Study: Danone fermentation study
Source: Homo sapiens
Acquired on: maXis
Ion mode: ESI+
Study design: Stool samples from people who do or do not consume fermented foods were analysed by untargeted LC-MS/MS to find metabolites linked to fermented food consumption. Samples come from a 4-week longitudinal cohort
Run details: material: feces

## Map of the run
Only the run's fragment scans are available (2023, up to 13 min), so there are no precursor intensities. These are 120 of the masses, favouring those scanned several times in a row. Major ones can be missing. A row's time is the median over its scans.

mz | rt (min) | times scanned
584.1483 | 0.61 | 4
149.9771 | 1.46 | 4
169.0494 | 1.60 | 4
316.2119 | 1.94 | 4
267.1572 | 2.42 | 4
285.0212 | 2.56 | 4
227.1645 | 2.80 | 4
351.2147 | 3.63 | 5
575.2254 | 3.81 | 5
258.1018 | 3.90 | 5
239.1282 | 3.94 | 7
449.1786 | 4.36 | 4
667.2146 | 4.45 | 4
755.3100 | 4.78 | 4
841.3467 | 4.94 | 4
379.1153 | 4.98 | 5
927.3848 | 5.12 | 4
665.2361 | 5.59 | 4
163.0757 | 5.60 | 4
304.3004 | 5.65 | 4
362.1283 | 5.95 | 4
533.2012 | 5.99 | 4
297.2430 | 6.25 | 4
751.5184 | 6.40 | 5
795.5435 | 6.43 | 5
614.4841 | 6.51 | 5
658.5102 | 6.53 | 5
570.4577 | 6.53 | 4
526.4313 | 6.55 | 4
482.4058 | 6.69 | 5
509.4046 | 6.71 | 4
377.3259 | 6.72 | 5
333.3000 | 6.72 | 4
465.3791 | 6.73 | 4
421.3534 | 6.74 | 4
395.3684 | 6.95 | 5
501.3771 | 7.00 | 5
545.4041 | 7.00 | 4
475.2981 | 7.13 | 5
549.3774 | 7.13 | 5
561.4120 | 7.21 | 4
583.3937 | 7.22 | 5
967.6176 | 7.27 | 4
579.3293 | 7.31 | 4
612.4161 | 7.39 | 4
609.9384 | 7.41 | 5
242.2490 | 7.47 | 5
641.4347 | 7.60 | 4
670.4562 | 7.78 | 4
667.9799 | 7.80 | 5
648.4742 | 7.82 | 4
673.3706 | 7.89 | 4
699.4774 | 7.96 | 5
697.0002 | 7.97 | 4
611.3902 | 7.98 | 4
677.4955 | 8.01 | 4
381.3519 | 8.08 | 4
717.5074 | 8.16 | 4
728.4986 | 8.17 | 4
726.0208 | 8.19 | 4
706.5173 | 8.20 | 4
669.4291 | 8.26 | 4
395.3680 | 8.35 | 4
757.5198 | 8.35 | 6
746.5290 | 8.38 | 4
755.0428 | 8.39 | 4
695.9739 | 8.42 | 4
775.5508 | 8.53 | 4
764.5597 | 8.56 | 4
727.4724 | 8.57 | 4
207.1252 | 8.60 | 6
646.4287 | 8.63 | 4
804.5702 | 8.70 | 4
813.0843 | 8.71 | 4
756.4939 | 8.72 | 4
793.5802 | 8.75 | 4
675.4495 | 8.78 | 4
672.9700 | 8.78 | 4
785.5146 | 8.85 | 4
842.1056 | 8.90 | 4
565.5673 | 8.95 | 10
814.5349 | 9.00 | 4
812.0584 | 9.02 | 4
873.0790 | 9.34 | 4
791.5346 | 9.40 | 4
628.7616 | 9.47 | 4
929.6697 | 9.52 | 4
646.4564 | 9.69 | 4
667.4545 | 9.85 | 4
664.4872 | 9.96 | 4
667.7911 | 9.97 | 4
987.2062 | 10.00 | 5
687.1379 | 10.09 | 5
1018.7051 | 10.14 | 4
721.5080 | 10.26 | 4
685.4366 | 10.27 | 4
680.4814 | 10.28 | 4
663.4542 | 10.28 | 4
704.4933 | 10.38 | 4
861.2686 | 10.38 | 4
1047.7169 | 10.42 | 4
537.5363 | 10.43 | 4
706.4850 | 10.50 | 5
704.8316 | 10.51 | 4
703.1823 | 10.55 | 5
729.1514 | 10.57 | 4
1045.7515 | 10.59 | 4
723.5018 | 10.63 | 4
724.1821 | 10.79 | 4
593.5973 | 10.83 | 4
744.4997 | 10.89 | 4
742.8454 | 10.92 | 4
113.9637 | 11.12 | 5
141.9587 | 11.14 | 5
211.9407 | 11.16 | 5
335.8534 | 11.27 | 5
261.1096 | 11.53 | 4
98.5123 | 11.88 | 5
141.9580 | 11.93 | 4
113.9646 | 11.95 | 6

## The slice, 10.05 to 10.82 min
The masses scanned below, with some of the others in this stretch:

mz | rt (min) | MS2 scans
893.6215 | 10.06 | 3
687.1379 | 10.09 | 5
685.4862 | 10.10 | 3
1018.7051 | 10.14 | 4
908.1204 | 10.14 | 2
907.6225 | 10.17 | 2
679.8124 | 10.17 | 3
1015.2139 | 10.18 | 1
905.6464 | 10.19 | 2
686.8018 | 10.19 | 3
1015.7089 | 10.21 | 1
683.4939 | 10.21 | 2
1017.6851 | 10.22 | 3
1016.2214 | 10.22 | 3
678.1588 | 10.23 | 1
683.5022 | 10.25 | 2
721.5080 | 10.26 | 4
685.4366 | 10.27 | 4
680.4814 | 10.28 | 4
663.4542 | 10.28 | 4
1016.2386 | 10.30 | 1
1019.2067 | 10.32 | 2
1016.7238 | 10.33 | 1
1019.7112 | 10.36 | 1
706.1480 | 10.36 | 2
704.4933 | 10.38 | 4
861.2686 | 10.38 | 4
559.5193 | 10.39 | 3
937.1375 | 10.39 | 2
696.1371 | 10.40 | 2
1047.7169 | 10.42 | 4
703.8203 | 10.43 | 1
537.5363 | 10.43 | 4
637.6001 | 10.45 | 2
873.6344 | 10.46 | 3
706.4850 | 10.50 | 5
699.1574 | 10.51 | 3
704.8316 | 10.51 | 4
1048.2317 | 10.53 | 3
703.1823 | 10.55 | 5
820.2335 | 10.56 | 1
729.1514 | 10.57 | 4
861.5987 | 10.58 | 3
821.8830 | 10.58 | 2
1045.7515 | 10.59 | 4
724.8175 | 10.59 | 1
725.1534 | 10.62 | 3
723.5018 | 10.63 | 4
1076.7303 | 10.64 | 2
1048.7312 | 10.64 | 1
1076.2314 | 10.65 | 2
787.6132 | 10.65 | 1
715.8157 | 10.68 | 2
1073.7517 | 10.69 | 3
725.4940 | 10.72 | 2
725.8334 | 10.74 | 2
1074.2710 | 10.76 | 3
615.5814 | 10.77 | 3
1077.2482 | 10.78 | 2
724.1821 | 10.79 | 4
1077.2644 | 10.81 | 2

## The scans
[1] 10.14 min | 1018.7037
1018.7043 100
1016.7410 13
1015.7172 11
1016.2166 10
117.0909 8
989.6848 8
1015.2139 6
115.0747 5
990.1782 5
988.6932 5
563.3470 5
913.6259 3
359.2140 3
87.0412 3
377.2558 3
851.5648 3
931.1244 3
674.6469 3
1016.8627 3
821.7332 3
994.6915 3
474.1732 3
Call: Mass differences fit CH2O to 988.6932. Small ions: 117.0909 C6H13O2+.

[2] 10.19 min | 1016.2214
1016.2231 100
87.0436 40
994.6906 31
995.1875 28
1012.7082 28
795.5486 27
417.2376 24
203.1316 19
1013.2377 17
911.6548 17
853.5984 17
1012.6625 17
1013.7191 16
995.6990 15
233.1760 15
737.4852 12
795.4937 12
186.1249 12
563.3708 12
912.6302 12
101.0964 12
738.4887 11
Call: Small ions: 101.0964 C6H13O+, 87.0436 C4H7O2+.

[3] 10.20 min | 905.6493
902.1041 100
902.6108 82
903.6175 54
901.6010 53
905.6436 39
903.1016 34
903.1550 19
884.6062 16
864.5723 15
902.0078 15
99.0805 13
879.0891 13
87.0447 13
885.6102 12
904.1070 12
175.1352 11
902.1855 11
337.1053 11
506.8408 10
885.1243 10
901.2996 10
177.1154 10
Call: Small ions: 99.0805 C6H11O+, 87.0447 C4H7O2+.

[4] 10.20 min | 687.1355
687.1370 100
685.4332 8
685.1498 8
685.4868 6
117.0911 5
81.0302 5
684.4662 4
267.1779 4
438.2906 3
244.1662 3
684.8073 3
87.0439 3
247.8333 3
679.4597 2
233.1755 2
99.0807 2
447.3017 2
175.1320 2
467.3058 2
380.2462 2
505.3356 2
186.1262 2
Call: Small ions: 117.0911 C6H13O2+, 99.0807 C6H11O+, 87.0439 C4H7O2+.

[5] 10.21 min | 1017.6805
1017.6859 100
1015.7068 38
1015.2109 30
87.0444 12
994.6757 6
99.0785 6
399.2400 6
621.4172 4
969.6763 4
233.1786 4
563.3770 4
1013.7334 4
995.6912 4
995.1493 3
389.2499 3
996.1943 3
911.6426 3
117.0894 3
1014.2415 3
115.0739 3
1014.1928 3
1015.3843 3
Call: Mass differences fit CH4S to 969.6763. Small ions: 87.0444 C4H7O2+.

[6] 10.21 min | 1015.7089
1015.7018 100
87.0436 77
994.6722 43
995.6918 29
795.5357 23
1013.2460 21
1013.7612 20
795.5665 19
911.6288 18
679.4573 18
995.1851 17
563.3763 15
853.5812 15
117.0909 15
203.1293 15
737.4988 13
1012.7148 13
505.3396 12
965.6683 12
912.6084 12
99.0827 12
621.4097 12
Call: Small ions: 117.0909 C6H13O2+, 87.0436 C4H7O2+.

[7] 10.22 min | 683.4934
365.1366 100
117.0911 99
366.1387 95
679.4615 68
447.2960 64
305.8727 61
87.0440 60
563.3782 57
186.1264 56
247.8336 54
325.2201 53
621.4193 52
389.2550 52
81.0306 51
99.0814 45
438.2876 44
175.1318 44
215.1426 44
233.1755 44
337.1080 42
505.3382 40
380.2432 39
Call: Best ion formula, uncertain: C35H71O12+.

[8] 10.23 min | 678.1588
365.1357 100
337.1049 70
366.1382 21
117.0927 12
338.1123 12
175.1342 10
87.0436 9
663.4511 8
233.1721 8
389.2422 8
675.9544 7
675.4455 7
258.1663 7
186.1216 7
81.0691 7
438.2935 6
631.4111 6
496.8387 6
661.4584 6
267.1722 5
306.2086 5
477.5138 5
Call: Small ions: 87.0436 C4H7O2+, 81.0691 C6H9+.

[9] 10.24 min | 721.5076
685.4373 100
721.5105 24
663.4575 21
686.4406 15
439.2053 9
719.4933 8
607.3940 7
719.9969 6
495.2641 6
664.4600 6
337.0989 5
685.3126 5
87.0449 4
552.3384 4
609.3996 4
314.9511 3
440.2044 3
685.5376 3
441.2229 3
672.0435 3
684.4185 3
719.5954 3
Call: Best ion formula, uncertain: C44H70N2O4P+. Another ion of the same compound would help confirm this. Much of the strong signal is not assigned to this ion.

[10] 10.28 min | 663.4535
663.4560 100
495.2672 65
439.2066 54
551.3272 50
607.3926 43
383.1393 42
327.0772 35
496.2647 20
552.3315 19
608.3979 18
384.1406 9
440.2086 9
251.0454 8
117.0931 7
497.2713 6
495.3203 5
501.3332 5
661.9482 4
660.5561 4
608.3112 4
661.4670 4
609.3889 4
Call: Level 2: Tris(2,4-di-tert-butylphenyl)phosphate | C42H63O4P | [M+H]+ | CC(C)(C)c1ccc(OP(=O)(Oc2ccc(C(C)(C)C)cc2C(C)(C)C)Oc2ccc(C(C)(C)C)cc2C(C)(C)C)c(C(C)(C)C)c1. Compound class: Organic acids and derivatives / Organic phosphoric acids and derivatives.
Assigned peaks: 327.0772: C18H16O4P+; 383.1393: C22H24O4P+; 495.2672: C30H40O4P+; 551.3272: C34H48O4P+; 607.3926: C38H56O4P+ (loss of C4H8); 663.4560: C42H64O4P+ (precursor)

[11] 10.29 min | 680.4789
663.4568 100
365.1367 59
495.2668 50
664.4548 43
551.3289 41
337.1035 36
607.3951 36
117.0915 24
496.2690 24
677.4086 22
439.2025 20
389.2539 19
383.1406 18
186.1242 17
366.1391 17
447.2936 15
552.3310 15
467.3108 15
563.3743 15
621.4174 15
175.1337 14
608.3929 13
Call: Elutes with scan 10, and the two masses fit one molecule, C42H63O4P, as [M+H]+ there and [M+NH4]+ here. That would make the ion C42H67NO4P+.

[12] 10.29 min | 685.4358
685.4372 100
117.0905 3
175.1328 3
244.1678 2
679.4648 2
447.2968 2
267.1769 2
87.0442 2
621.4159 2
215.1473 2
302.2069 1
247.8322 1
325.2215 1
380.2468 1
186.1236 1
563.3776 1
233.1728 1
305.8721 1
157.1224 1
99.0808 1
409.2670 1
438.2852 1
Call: Comes out with scan 10, and together they fit one molecule, C42H63O4P, as [M+H]+ there and [M+Na]+ here. That would make the ion C42H63NaO4P+.

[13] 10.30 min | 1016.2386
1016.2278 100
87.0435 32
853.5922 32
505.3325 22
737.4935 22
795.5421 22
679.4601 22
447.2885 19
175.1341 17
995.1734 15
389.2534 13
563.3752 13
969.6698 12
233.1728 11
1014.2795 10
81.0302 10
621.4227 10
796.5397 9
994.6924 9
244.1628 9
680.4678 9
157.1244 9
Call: Small ions: 87.0435 C4H7O2+.

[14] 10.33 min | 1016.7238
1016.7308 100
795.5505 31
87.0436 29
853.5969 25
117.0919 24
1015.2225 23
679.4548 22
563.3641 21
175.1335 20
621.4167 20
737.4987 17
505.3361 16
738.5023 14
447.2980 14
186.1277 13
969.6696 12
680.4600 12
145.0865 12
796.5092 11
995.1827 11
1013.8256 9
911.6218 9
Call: Small ions: 145.0865 C7H13O3+, 87.0436 C4H7O2+.

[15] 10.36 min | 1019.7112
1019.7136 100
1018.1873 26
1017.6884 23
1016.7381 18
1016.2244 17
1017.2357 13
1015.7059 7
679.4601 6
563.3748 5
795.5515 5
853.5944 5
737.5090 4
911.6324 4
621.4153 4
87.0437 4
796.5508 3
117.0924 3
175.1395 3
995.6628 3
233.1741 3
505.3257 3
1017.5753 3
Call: Small ions: 87.0437 C4H7O2+.

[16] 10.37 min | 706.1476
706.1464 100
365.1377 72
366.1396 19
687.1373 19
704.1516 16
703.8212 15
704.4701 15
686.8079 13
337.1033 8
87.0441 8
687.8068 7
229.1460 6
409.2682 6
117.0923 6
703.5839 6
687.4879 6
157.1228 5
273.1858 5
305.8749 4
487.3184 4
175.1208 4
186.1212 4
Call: Small ions: 157.1228 C9H17O2+, 87.0441 C4H7O2+.

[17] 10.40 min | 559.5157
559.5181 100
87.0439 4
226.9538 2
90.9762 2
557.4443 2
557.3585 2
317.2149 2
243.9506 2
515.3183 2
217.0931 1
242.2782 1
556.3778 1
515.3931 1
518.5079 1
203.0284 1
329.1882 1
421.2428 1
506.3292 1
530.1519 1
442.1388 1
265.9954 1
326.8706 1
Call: Best ion formula, uncertain: C34H68N2NaO2+. Another ion of the same compound would help confirm this.

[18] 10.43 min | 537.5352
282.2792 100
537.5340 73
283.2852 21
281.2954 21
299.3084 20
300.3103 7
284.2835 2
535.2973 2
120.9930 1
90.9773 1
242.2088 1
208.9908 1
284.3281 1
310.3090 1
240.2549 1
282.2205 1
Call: Tentatively N-[2-(hexadecanoylamino)ethyl]hexadecanamide, CCCCCCCCCCCCCCCC(=O)NCCNC(=O)CCCCCCCCCCCCCCC or a related isomer (C34H68N2O2, [M+H]+). Confidence 0.68. Likely class: Fatty Acyls.
Assigned peaks: 281.2954: C18H37N2+; 282.2792: C18H36NO+; 537.5340: C34H69N2O2+ (precursor)

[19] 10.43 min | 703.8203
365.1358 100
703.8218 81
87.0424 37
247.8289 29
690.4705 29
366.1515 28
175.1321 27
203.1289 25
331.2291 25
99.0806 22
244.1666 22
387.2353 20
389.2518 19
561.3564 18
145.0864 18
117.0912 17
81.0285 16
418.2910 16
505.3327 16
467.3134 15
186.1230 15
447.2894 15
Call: Small ions: 145.0864 C7H13O3+, 117.0912 C6H13O2+, 99.0806 C6H11O+.

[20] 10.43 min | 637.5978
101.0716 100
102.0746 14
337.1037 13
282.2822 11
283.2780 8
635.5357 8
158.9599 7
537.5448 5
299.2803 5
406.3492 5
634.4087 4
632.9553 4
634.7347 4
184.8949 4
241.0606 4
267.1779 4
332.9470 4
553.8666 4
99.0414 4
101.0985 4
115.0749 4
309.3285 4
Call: Reads as inorganic or metal-containing ion. A better scan would help confirm this. Confidence 0.74.

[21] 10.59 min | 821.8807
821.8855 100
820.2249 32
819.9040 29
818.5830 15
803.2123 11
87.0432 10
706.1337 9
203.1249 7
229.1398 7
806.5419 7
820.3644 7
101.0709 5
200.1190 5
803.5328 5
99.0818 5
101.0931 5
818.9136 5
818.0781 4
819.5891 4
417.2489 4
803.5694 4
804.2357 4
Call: Small ions: 101.0709 C4H9N2O+, 87.0432 C4H7O2+.

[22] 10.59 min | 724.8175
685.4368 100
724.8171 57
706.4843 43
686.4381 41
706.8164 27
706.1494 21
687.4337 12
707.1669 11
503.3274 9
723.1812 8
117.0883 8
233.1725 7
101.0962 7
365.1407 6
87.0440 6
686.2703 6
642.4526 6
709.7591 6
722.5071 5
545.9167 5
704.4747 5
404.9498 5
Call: Small ions: 101.0962 C6H13O+, 87.0440 C4H7O2+.

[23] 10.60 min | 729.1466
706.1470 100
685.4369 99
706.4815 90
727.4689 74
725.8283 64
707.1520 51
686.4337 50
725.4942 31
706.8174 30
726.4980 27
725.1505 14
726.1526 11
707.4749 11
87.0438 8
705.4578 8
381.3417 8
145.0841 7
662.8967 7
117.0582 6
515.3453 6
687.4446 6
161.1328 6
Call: Small ions: 161.1328 C12H17+, 87.0438 C4H7O2+.

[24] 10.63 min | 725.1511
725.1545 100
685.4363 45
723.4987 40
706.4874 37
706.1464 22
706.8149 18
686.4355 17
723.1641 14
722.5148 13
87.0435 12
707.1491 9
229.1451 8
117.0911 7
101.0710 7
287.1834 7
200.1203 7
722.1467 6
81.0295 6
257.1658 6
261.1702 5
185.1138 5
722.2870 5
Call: Small ions: 117.0911 C6H13O2+, 101.0710 C4H9N2O+, 87.0435 C4H7O2+.

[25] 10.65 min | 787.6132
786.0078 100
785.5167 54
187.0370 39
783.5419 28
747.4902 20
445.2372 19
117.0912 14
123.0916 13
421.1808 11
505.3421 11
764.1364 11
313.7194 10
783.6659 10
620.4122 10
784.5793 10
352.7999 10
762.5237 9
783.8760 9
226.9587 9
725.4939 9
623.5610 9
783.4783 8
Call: Small ions: 123.0916 C7H11N2+, 117.0912 C6H13O2+.

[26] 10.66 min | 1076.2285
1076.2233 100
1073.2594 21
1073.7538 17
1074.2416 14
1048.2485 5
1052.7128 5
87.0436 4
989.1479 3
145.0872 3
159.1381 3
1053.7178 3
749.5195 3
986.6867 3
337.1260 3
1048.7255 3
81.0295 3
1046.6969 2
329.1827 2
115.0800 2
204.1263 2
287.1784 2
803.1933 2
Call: Small ions: 159.1381 C9H19O2+, 87.0436 C4H7O2+.

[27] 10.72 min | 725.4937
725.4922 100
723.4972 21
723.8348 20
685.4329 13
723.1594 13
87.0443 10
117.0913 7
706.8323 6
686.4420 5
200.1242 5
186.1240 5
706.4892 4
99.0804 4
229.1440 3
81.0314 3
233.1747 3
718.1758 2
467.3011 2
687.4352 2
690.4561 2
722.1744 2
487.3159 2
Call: Mass differences fit H2O + NH3 to 690.4561. Small ions: 117.0913 C6H13O2+, 99.0804 C6H11O+, 87.0443 C4H7O2+.

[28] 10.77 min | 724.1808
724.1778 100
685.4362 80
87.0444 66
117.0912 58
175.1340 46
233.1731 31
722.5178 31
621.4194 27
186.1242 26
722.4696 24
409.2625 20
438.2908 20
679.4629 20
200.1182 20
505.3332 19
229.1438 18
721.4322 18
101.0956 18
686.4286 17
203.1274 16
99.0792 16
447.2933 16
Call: Small ions: 117.0912 C6H13O2+, 87.0444 C4H7O2+.

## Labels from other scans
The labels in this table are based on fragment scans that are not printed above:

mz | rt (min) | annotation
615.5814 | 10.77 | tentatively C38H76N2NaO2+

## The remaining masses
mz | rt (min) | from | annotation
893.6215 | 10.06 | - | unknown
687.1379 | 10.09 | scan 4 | unknown
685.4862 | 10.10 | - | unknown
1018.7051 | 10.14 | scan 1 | unknown
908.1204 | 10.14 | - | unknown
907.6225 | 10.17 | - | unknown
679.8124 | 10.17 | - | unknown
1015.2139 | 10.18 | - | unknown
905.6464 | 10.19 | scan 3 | unknown
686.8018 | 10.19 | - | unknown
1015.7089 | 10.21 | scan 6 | unknown
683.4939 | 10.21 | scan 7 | tentatively C35H71O12+
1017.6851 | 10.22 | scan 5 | unknown
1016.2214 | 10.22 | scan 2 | unknown
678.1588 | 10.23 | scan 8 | unknown
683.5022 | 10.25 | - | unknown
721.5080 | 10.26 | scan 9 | tentatively C44H70N2O4P+ (the spectrum may be mixed)
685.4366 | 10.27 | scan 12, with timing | probably [M+Na]+ of the molecule that gives 663.4542 (putatively Tris(2,4-di-tert-butylphenyl)phosphate), usually a lab contaminant
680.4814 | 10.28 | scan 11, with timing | probably [M+NH4]+ of the molecule that gives 663.4542 (putatively Tris(2,4-di-tert-butylphenyl)phosphate), usually a lab contaminant
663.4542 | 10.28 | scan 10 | putatively Tris(2,4-di-tert-butylphenyl)phosphate, C42H63O4P [M+H]+, usually a lab contaminant
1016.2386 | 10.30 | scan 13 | unknown
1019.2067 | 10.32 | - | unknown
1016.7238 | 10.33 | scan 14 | unknown
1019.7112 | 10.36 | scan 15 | unknown
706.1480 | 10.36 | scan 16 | unknown
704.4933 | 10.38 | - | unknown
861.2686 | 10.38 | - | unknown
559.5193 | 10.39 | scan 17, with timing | probably [M+Na]+ of the molecule that gives 537.5363 (tentatively N-[2-(hexadecanoylamino)ethyl]hexadecanamide or an isomer), usually a lab contaminant
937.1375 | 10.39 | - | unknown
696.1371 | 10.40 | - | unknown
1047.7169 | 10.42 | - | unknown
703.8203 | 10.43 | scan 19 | unknown
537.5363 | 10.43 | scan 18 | tentatively N-[2-(hexadecanoylamino)ethyl]hexadecanamide or an isomer, C34H68N2O2 [M+H]+, usually a lab contaminant
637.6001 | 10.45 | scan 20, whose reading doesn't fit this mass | unknown
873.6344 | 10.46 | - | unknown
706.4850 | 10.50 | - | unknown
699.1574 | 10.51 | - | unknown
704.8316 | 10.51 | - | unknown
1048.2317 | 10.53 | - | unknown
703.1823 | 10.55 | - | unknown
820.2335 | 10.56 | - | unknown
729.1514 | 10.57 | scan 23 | unknown
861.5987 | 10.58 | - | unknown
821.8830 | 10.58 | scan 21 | unknown
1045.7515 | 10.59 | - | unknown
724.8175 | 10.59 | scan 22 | unknown
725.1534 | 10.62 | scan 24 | unknown
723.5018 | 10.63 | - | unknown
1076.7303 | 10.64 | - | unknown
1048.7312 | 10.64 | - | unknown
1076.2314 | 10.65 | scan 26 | unknown
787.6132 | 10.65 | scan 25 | unknown
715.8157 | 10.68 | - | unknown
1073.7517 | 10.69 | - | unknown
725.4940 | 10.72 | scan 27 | unknown
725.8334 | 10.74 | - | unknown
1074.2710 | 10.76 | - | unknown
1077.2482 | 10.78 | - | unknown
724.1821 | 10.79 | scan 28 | unknown
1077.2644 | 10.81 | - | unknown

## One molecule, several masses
- At 10.28 min, 3 masses probably come from one molecule, putatively Tris(2,4-di-tert-butylphenyl)phosphate (C42H63O4P), usually a lab contaminant: 663.4542 [M+H]+, 685.4366 [M+Na]+ and 680.4814 [M+NH4]+.
- At 10.43 min, 2 masses probably come from one molecule, tentatively N-[2-(hexadecanoylamino)ethyl]hexadecanamide or an isomer (C34H68N2O2), usually a lab contaminant: 537.5363 [M+H]+ and 559.5193 [M+Na]+.